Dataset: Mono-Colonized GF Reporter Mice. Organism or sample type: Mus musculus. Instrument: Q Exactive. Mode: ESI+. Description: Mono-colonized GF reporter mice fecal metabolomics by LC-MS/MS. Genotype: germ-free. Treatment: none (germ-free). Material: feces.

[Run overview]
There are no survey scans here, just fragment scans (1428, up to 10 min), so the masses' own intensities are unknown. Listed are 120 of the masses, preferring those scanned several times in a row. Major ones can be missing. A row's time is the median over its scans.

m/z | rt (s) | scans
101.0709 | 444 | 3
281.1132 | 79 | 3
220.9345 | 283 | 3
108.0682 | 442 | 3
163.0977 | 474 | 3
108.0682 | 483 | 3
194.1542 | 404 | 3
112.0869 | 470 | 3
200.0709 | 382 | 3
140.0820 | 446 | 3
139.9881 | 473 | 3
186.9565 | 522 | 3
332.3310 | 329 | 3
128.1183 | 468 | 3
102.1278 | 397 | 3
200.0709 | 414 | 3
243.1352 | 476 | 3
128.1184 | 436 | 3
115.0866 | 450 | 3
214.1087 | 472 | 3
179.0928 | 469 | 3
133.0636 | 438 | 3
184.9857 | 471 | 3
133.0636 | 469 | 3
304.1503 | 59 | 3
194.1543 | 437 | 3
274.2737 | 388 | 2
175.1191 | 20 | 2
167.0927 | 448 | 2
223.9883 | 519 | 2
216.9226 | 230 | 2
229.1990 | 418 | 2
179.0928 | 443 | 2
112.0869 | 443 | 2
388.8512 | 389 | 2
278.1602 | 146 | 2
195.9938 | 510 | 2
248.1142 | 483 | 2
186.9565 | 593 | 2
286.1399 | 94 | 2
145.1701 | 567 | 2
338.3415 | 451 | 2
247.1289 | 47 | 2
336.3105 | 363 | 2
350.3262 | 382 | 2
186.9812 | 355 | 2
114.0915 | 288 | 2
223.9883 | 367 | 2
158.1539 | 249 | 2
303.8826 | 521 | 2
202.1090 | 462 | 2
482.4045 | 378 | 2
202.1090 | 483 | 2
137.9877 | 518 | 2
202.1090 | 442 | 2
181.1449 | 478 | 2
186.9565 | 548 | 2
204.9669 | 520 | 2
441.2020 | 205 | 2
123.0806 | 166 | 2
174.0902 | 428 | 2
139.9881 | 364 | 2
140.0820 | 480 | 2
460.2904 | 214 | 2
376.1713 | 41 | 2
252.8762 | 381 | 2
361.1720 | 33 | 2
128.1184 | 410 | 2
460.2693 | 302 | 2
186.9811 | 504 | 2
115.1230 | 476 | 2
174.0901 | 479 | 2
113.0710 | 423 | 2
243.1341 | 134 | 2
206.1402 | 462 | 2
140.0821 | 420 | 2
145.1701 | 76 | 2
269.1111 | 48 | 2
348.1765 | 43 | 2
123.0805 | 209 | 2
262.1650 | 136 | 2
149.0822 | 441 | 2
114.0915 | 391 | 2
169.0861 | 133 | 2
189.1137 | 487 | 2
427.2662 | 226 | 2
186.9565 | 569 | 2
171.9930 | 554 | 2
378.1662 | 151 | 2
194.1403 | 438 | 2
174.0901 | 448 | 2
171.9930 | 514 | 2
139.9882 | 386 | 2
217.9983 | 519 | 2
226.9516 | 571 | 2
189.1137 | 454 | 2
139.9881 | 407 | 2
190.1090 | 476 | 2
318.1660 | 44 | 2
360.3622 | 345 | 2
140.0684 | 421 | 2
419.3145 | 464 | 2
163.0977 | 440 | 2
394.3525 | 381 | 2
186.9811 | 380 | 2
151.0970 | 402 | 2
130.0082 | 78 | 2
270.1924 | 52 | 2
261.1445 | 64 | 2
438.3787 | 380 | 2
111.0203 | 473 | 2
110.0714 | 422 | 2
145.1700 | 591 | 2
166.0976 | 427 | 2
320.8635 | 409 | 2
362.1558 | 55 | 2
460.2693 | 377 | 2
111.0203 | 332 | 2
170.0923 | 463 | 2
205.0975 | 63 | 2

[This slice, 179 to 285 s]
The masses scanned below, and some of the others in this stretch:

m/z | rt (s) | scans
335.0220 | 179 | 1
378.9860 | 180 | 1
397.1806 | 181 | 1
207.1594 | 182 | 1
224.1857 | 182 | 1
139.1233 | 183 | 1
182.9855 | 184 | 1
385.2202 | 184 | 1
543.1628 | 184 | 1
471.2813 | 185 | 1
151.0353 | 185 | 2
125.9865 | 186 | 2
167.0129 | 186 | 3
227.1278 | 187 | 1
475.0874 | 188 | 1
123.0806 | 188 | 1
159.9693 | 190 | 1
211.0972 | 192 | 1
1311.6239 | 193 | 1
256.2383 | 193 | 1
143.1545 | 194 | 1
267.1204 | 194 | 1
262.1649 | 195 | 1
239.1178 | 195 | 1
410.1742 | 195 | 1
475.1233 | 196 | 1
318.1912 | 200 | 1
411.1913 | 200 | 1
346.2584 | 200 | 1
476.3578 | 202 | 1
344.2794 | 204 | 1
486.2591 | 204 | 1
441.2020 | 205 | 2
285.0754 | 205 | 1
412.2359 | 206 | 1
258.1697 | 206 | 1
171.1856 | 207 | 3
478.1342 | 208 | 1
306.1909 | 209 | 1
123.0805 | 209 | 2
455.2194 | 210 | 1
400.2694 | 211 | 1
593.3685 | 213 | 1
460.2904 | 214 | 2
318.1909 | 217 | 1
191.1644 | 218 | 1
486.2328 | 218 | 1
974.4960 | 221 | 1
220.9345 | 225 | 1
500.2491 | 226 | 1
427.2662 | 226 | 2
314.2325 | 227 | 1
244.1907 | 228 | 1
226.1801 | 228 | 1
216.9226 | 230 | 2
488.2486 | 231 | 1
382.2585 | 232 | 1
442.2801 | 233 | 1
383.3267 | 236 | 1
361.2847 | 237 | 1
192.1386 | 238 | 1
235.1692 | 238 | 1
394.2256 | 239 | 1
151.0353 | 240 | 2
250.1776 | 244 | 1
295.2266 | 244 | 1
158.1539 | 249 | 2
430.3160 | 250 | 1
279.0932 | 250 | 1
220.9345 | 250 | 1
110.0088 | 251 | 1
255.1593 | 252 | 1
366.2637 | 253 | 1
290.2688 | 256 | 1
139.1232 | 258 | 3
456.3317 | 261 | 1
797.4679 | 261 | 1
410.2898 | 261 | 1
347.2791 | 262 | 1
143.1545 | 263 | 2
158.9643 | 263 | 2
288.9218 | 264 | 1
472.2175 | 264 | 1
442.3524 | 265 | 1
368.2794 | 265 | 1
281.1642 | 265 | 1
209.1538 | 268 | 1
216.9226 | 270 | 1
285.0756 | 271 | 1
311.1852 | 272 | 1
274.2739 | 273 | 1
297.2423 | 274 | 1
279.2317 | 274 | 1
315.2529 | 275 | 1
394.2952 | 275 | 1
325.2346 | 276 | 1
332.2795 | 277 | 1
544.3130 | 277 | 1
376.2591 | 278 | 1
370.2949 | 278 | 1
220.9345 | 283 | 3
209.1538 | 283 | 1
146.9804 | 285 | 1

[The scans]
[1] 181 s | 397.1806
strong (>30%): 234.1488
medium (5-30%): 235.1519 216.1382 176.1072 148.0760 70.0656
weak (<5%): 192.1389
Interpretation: Assigned ions: 234.1488 C14H20NO2+, 176.1072 C11H14NO+, 148.0760 C9H10NO+. Best ion formula, uncertain: C19H29N2O5S+. Class: Carboxylic acids and derivatives.

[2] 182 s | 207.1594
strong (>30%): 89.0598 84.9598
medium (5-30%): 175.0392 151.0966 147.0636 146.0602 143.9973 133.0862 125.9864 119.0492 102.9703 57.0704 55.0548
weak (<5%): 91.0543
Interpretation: Fragments: 151.0966 C6H15O4+, 133.0862 C6H13O3+, 91.0543 C7H7+, 89.0598 C4H9O2+, 57.0704 C4H9+, 55.0548 C4H7+. [M+H]+ of C10H22O4, probably Triethylene glycol monobutyl ether, CCCCOCCOCCOCCO. Much of the strong signal is not assigned to this ion.

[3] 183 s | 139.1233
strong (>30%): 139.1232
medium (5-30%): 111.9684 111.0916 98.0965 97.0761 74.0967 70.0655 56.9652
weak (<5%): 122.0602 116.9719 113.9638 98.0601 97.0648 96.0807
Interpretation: Precursor loses C2H4 to 111.0916, C3H6 to 97.0761. Best ion formula, uncertain: C8H15N2+. This spectrum alone may not be enough to confirm it.

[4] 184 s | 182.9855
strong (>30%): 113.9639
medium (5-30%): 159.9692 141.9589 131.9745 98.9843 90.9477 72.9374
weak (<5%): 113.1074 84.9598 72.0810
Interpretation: Likely inorganic or metal-containing ion.

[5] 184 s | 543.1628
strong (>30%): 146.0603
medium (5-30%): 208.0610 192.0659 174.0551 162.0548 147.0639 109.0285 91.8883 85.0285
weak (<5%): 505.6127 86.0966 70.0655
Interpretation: Fragments with one fitting formula: 109.0285 C6H5O2+, 85.0285 C4H5O2+.

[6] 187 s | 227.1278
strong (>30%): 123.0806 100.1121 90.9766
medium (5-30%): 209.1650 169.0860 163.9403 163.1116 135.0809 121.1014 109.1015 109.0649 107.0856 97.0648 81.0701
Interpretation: Precursor loses CH2O2 + H2O to 163.1116. Fragment formulas: 169.0860 C9H13O3+, 163.1116 C11H15O+, 123.0806 C8H11O+, 121.1014 C9H13+, 109.0649 C7H9O+, 107.0856 C8H11+. C12H19O4+; most likely C12H18O4 as [M+H]+. No structure assigned. Much of the strong signal is not assigned to this ion.

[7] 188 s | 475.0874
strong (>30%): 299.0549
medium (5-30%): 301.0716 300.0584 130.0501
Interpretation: Precursor loses C6H8O6 to 299.0549. Fragments with one fitting formula: 130.0501 C5H8NO3+.

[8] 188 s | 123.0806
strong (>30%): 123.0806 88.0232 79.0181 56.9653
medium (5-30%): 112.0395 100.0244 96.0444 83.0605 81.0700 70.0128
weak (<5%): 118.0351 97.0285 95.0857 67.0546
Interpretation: Assigned product ions: 95.0857 C7H11+, 81.0700 C6H9+, 79.0181 C5H3O+. C8H11O+; most likely C8H10O as [M+H]+. No structure assigned.

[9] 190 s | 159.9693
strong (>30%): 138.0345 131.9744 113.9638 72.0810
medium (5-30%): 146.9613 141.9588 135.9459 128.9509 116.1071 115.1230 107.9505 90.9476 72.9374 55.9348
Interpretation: Likely inorganic or metal-containing ion.

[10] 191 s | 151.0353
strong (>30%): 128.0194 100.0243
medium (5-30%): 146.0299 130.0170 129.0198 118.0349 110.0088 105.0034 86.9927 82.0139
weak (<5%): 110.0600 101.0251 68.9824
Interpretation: Likely magnesium adduct ion: MgC5H7N2O2+.

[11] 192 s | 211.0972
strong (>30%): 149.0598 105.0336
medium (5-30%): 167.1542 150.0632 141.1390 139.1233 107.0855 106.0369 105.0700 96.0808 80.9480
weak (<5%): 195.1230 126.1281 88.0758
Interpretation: [M+H]+ of C11H14O4, probably 2-(2-Hydroxyethoxy)ethyl benzoate, O=C(OCCOCCO)c1ccccc1. A better scan would help confirm this.
Possible structures for C11H14O4 [M+H]+ (probability):
- 2-(2-Hydroxyethoxy)ethyl benzoate, O=C(OCCOCCO)c1ccccc1: 0.71
- not listed: 0.29

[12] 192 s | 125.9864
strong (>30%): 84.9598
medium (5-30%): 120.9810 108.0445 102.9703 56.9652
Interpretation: Likely calcium adduct ion: CaC3H4NO2+.

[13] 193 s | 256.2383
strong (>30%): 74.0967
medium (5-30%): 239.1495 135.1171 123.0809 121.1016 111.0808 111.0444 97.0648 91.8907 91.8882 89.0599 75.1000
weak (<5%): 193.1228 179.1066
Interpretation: Fragments with one fitting formula: 111.0808 C7H11O+, 97.0648 C6H9O+, 74.0967 C4H12N+. Formula candidates: C14H30N3O+ 0.17.

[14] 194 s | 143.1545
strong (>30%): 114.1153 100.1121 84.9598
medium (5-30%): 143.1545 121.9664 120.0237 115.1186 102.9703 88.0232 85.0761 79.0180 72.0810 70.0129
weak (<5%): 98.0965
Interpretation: Assigned ions: 100.1121 C6H14N+, 98.0965 C6H12N+, 85.0761 C4H9N2+, 72.0810 C4H10N+. C8H19N2+; most likely C8H18N2 as [M+H]+. No structure assigned.

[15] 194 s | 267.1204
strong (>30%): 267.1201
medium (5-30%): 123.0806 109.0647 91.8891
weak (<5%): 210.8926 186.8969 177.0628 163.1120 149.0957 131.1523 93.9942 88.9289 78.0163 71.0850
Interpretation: Composition C12H20NaO5+; not identified further. This ion alone may not settle the call.

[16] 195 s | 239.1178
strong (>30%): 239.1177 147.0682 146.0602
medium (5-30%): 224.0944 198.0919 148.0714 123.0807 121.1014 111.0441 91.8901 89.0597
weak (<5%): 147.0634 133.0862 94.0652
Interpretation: Likely calcium adduct ion: CaC9H19N4O+.

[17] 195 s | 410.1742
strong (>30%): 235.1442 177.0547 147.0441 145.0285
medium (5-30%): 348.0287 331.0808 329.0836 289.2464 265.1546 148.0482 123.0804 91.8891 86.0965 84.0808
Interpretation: C19H28N3O5S+; most likely C19H27N3O5S as [M+H]+. No structure assigned. A better scan would help confirm this.

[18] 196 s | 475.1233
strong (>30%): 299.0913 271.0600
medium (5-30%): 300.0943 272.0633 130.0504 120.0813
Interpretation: Precursor loses C6H8O6 to 299.0913. C23H23O11+; most likely C23H22O11 as [M+H]+. No structure assigned.
Possible structures for C23H22O11 [M+H]+ (probability):
- CCOc1ccc(-c2cc(=O)c3c(O)cc(OC4OC(C(=O)O)C(O)C(O)C4O)cc3o2)cc1 (in silico): 0.09
- CCOc1cc(O)c2c(=O)cc(-c3ccc(OC4OC(C(=O)O)C(O)C(O)C4O)cc3)oc2c1 (in silico): 0.08
- not listed: 0.83

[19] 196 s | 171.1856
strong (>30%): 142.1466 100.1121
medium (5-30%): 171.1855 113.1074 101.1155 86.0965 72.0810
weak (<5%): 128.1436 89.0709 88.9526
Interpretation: C10H23N2+; most likely C10H22N2 as [M+H]+. No structure assigned.
Possible structures for C10H22N2 [M+H]+ (probability):
- N,N,N',N'-tetraethylethene-1,2-diamine, CCN(C=CN(CC)CC)CC: 0.17
- not listed: 0.83

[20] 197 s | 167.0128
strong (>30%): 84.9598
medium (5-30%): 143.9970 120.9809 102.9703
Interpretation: Likely inorganic or metal-containing ion.

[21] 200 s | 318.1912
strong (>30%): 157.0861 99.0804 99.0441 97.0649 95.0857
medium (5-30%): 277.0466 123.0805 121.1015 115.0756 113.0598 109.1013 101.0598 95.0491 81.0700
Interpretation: C15H28NO6+; most likely C15H24O6 as [M+NH4]+. No structure assigned. A better scan would help confirm this.

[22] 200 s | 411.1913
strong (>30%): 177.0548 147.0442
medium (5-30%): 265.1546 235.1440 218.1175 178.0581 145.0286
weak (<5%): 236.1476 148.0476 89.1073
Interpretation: Assigned product ions: 265.1546 C14H21N2O3+, 235.1440 C13H19N2O2+, 218.1175 C13H16NO2+, 177.0548 C10H9O3+, 147.0442 C9H7O2+, 145.0286 C9H5O2+. [M+H]+ of C23H26N2O5, probably COc1cc(C=CC(=O)NCCCCNC(=O)C=Cc2ccc(O)cc2)ccc1O. Class: Cinnamic acids and derivatives.
Possible structures for C23H26N2O5 [M+H]+ (probability):
- COc1cc(C=CC(=O)NCCCCNC(=O)C=Cc2ccc(O)cc2)ccc1O: 0.72
- Coumaroyl feruloylputrescine, COc1cc(C=CC(=O)N(CCCCN)C(=O)C=Cc2ccc(O)cc2)ccc1O: 0.04
- not listed: 0.24

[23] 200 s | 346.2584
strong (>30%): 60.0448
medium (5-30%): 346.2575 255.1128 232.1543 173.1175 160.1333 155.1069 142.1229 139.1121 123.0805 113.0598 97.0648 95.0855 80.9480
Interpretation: Formula candidates: C18H36NO5+ 0.58. If C18H36NO5+: peaks explained: 232.1543 C11H22NO4+, 173.1175 C9H17O3+, 160.1333 C8H18NO2+, 155.1069 C9H15O2+, 97.0648 C6H9O+, 60.0448 C2H6NO+.

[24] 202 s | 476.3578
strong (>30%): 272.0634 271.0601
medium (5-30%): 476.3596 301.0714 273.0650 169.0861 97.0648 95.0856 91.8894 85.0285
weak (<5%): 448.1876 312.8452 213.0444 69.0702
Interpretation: Fragments with one fitting formula: 97.0648 C6H9O+, 95.0856 C7H11+, 85.0285 C4H5O2+.

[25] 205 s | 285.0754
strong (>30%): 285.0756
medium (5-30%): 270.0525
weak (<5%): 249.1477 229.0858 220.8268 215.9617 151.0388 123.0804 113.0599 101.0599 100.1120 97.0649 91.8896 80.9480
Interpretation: Fragment formulas: 229.0858 C14H13O3+, 151.0388 C8H7O3+. C16H13O5+; most likely C16H12O5 as [M+H]+. No structure assigned.

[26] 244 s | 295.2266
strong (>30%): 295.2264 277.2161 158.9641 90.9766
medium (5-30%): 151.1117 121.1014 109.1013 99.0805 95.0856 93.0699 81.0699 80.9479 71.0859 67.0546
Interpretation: Precursor loses H2O to 277.2161. Assigned ions: 277.2161 C18H29O2+, 71.0859 C5H11+. C18H31O3+; most likely C18H30O3 as [M+H]+. No structure assigned.

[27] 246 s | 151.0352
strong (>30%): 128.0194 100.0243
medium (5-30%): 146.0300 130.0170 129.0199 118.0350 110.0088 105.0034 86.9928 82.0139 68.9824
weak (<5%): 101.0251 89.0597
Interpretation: Likely magnesium adduct ion: MgC5H7N2O2+.

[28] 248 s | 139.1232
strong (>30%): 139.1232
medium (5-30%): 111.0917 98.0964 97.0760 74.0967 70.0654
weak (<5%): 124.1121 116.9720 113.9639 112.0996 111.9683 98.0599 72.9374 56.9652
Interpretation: Precursor loses C2H4 to 111.0917, C3H6 to 97.0760. Best ion formula, uncertain: C8H15N2+. This spectrum alone may not be enough to confirm it.

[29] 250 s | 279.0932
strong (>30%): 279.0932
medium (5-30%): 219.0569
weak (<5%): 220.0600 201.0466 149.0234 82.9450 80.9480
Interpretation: Precursor loses C6H6 to 201.0466. Best ion formula, uncertain: C18H16OP+.

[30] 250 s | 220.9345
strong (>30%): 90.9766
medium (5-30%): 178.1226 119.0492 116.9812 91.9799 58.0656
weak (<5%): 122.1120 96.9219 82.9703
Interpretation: Likely inorganic or metal-containing ion. A better scan would help confirm this.

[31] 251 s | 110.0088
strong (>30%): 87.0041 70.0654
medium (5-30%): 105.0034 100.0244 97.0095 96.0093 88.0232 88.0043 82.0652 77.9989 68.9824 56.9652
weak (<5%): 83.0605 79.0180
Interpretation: Likely magnesium adduct ion: MgC3H4NO2+.

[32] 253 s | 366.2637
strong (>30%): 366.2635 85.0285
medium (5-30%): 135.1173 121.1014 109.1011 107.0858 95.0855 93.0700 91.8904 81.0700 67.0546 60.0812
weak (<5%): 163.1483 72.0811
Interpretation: Assigned product ions: 121.1014 C9H13+, 95.0855 C7H11+, 85.0285 C4H5O2+, 81.0700 C6H9+, 67.0546 C5H7+, 60.0812 C3H10N+. Tentatively the lipid CAR 14:3 (C21H35NO4, [M+H]+).

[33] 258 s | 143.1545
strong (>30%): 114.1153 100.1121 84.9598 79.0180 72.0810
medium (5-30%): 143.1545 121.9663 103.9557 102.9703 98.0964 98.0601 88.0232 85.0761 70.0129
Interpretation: Fragment formulas: 100.1121 C6H14N+, 85.0761 C4H9N2+, 72.0810 C4H10N+. C8H19N2+; most likely C8H18N2 as [M+H]+. No structure assigned.

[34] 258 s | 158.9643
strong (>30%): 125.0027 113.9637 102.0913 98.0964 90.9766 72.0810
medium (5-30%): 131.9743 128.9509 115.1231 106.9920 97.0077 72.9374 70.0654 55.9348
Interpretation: Unknown.

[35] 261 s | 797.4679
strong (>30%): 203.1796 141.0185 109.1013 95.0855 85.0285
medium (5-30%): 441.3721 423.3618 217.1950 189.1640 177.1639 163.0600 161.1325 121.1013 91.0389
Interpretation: Fragment formulas: 141.0185 C6H5O4+, 109.1013 C8H13+, 95.0855 C7H11+. Tentatively Soyasaponin III, CC1(C)CC(O)C2(C)CCC3(C)C(=CCC4C5(C)CCC(OC6OC(C(=O)O)C(O)C(O)C6OC6OC(CO)C(O)C(O)C6O)C(C)(CO)C5CCC43C)C2C1 or a related isomer (C42H68O14, [M+H]+).
Possible structures for C42H68O14 [M+H]+ (probability):
- Soyasaponin III, CC1(C)CC(O)C2(C)CCC3(C)C(=CCC4C5(C)CCC(OC6OC(C(=O)O)C(O)C(O)C6OC6OC(CO)C(O)C(O)C6O)C(C)(CO)C5CCC43C)C2C1: 0.29
- not listed: 0.71

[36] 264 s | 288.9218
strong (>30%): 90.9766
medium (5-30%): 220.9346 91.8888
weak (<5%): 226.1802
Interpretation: Likely inorganic or metal-containing ion.

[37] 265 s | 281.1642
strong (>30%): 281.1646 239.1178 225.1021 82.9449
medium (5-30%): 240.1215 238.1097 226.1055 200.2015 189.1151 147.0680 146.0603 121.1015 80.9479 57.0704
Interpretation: Precursor loses C3H6 to 239.1178, C4H8 to 225.1021. Peaks explained: 239.1178 C15H15N2O+, 225.1021 C14H13N2O+, 146.0603 C9H8NO+, 121.1015 C9H13+, 57.0704 C4H9+. Best ion formula, uncertain: C18H21N2O+.

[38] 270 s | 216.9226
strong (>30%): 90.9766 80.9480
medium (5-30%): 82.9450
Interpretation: Likely salt cluster ion: C2O2ClF3Na3+.

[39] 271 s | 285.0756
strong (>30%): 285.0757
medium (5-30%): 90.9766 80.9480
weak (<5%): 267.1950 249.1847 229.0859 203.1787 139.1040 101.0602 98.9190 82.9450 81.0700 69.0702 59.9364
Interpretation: Best ion formula, uncertain: C16H13O5+. A better scan would help confirm this.

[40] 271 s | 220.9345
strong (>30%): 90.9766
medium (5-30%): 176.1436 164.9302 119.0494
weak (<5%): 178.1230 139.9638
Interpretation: Likely inorganic or metal-containing ion.

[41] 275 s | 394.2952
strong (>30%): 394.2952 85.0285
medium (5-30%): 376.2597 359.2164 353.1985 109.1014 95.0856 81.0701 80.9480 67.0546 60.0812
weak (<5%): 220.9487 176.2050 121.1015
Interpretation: Assigned ions: 95.0856 C7H11+, 85.0285 C4H5O2+, 81.0701 C6H9+, 60.0812 C3H10N+. Composition C23H40NO4+; not identified further.

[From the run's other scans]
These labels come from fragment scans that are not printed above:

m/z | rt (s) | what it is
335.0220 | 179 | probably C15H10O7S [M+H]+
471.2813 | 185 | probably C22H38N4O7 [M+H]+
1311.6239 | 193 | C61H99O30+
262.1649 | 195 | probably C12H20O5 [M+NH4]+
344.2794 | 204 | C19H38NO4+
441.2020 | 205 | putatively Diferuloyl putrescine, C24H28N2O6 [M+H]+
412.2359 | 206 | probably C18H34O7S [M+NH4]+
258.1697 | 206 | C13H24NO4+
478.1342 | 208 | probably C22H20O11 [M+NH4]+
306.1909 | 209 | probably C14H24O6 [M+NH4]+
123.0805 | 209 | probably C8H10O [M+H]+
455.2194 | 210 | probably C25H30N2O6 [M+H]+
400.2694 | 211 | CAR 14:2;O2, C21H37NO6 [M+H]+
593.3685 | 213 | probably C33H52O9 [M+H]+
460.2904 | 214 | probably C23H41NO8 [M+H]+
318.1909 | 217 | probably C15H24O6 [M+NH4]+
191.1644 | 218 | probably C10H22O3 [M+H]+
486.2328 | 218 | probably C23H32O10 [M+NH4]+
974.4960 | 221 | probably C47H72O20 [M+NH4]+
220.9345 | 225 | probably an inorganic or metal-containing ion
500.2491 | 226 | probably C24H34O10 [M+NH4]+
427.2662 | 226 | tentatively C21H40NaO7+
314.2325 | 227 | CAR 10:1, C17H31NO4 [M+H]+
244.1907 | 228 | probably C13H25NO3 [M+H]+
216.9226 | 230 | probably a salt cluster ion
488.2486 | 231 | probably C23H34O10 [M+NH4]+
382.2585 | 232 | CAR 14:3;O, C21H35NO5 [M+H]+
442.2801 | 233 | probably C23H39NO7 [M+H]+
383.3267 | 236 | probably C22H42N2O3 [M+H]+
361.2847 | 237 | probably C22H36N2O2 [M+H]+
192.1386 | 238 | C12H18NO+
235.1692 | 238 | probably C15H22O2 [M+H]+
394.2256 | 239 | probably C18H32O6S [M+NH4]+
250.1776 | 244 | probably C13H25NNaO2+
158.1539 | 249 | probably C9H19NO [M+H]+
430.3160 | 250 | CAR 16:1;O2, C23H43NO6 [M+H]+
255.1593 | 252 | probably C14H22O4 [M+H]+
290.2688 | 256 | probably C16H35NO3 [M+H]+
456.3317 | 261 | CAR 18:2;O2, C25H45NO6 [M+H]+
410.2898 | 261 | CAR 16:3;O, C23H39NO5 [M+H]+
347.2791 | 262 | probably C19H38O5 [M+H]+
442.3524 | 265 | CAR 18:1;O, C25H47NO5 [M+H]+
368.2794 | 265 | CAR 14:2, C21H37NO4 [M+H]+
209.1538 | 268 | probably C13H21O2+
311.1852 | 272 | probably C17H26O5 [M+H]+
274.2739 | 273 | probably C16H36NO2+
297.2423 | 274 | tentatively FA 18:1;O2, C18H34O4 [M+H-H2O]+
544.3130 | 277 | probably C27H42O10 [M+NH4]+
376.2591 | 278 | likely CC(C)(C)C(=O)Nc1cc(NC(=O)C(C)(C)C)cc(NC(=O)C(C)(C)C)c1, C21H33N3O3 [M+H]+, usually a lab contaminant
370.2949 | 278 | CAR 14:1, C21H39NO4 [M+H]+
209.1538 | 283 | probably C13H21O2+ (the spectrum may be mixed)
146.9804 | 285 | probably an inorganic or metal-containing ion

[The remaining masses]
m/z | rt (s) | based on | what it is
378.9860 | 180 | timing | probably [M+2Na-H]+ of the molecule that gives 335.0220 (C15H10O7S)
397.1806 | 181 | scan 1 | tentatively C19H29N2O5S+
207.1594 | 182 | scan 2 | likely Triethylene glycol monobutyl ether, C10H22O4 [M+H]+ (the spectrum may be mixed), usually a lab contaminant
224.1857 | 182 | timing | probably [M+NH4]+ of the molecule that gives 207.1594 (likely Triethylene glycol monobutyl ether), usually a lab contaminant
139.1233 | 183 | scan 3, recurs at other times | tentatively C8H15N2+ (perhaps background, or a peak's tail)
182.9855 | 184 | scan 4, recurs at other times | probably an inorganic or metal-containing ion (perhaps background, or a peak's tail)
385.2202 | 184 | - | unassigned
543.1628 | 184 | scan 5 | unassigned
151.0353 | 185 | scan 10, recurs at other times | probably a magnesium adduct ion (perhaps background, or a peak's tail)
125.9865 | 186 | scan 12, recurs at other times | probably a calcium adduct ion (perhaps background, or a peak's tail)
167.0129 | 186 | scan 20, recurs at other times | probably an inorganic or metal-containing ion (perhaps background, or a peak's tail)
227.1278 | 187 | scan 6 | probably C12H18O4 [M+H]+ (the spectrum may be mixed)
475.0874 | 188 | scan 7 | unassigned
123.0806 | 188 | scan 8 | probably C8H10O [M+H]+
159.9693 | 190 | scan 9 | probably an inorganic or metal-containing ion
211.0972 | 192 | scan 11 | likely 2-(2-Hydroxyethoxy)ethyl benzoate, C11H14O4 [M+H]+, usually a lab contaminant
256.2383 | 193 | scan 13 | unassigned
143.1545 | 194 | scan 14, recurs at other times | probably C8H18N2 [M+H]+ (perhaps background, or a peak's tail)
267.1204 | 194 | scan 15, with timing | probably [M+Na]+ of the molecule that gives 262.1649 (C12H20O5)
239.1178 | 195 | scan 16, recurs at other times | probably a calcium adduct ion (perhaps background, or a peak's tail)
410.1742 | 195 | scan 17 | probably C19H27N3O5S [M+H]+
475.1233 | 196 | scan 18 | probably C23H22O11 [M+H]+
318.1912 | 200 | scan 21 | probably C15H24O6 [M+NH4]+
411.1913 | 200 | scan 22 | likely COc1cc(C=CC(=O)NCCCCNC(=O)C=Cc2ccc(O)cc2)ccc1O, C23H26N2O5 [M+H]+
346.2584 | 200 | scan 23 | unassigned
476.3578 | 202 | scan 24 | unassigned
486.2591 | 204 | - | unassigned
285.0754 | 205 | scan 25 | probably C16H12O5 [M+H]+
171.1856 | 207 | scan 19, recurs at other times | probably C10H22N2 [M+H]+ (perhaps background, or a peak's tail)
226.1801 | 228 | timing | probably [M+H-H2O]+ of the molecule that gives 244.1907 (C13H25NO3)
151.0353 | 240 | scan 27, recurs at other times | probably a magnesium adduct ion (perhaps background, or a peak's tail)
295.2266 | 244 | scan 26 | probably C18H30O3 [M+H]+
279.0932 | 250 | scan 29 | tentatively C18H16OP+
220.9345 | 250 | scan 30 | probably an inorganic or metal-containing ion
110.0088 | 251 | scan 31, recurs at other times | probably a magnesium adduct ion (perhaps background, or a peak's tail)
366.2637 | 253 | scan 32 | tentatively CAR 14:3, C21H35NO4 [M+H]+
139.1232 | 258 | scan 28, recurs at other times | tentatively C8H15N2+ (perhaps background, or a peak's tail)
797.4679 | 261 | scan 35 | tentatively Soyasaponin III or an isomer, C42H68O14 [M+H]+
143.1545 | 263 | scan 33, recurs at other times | probably C8H18N2 [M+H]+ (perhaps background, or a peak's tail)
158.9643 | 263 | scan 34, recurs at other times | unassigned (perhaps background, or a peak's tail)
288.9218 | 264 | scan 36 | probably an inorganic or metal-containing ion
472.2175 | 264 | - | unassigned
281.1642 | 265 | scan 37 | tentatively C18H21N2O+
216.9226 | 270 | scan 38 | probably a salt cluster ion
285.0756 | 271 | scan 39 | tentatively C16H13O5+
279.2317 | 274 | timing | probably [M+H-2H2O]+ of the molecule that gives 297.2423 (tentatively FA 18:1;O2)
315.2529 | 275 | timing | probably [M+H]+ of the molecule that gives 297.2423 (tentatively FA 18:1;O2)
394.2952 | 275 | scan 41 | C23H40NO4+
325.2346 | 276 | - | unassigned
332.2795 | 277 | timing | probably [M+NH4]+ of the molecule that gives 297.2423 (tentatively FA 18:1;O2)
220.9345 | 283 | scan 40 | probably an inorganic or metal-containing ion

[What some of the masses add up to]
- At 179 s, 2 masses probably come from one molecule, C15H10O7S: 335.0220 [M+H]+ and 378.9860 [M+2Na-H]+.
- At 182 s, 2 masses probably come from one molecule, likely Triethylene glycol monobutyl ether (C10H22O4), usually a lab contaminant: 207.1594 [M+H]+ and 224.1857 [M+NH4]+.
- At 195 s, 2 masses probably come from one molecule, C12H20O5: 262.1649 [M+NH4]+ and 267.1204 [M+Na]+.
- At 228 s, 2 masses probably come from one molecule, C13H25NO3: 244.1907 [M+H]+ and 226.1801 [M+H-H2O]+.
- At 274 s, 4 masses probably come from one molecule, tentatively FA 18:1;O2 (C18H34O4): 297.2423 [M+H-H2O]+, 315.2529 [M+H]+, 332.2795 [M+NH4]+ and 279.2317 [M+H-2H2O]+.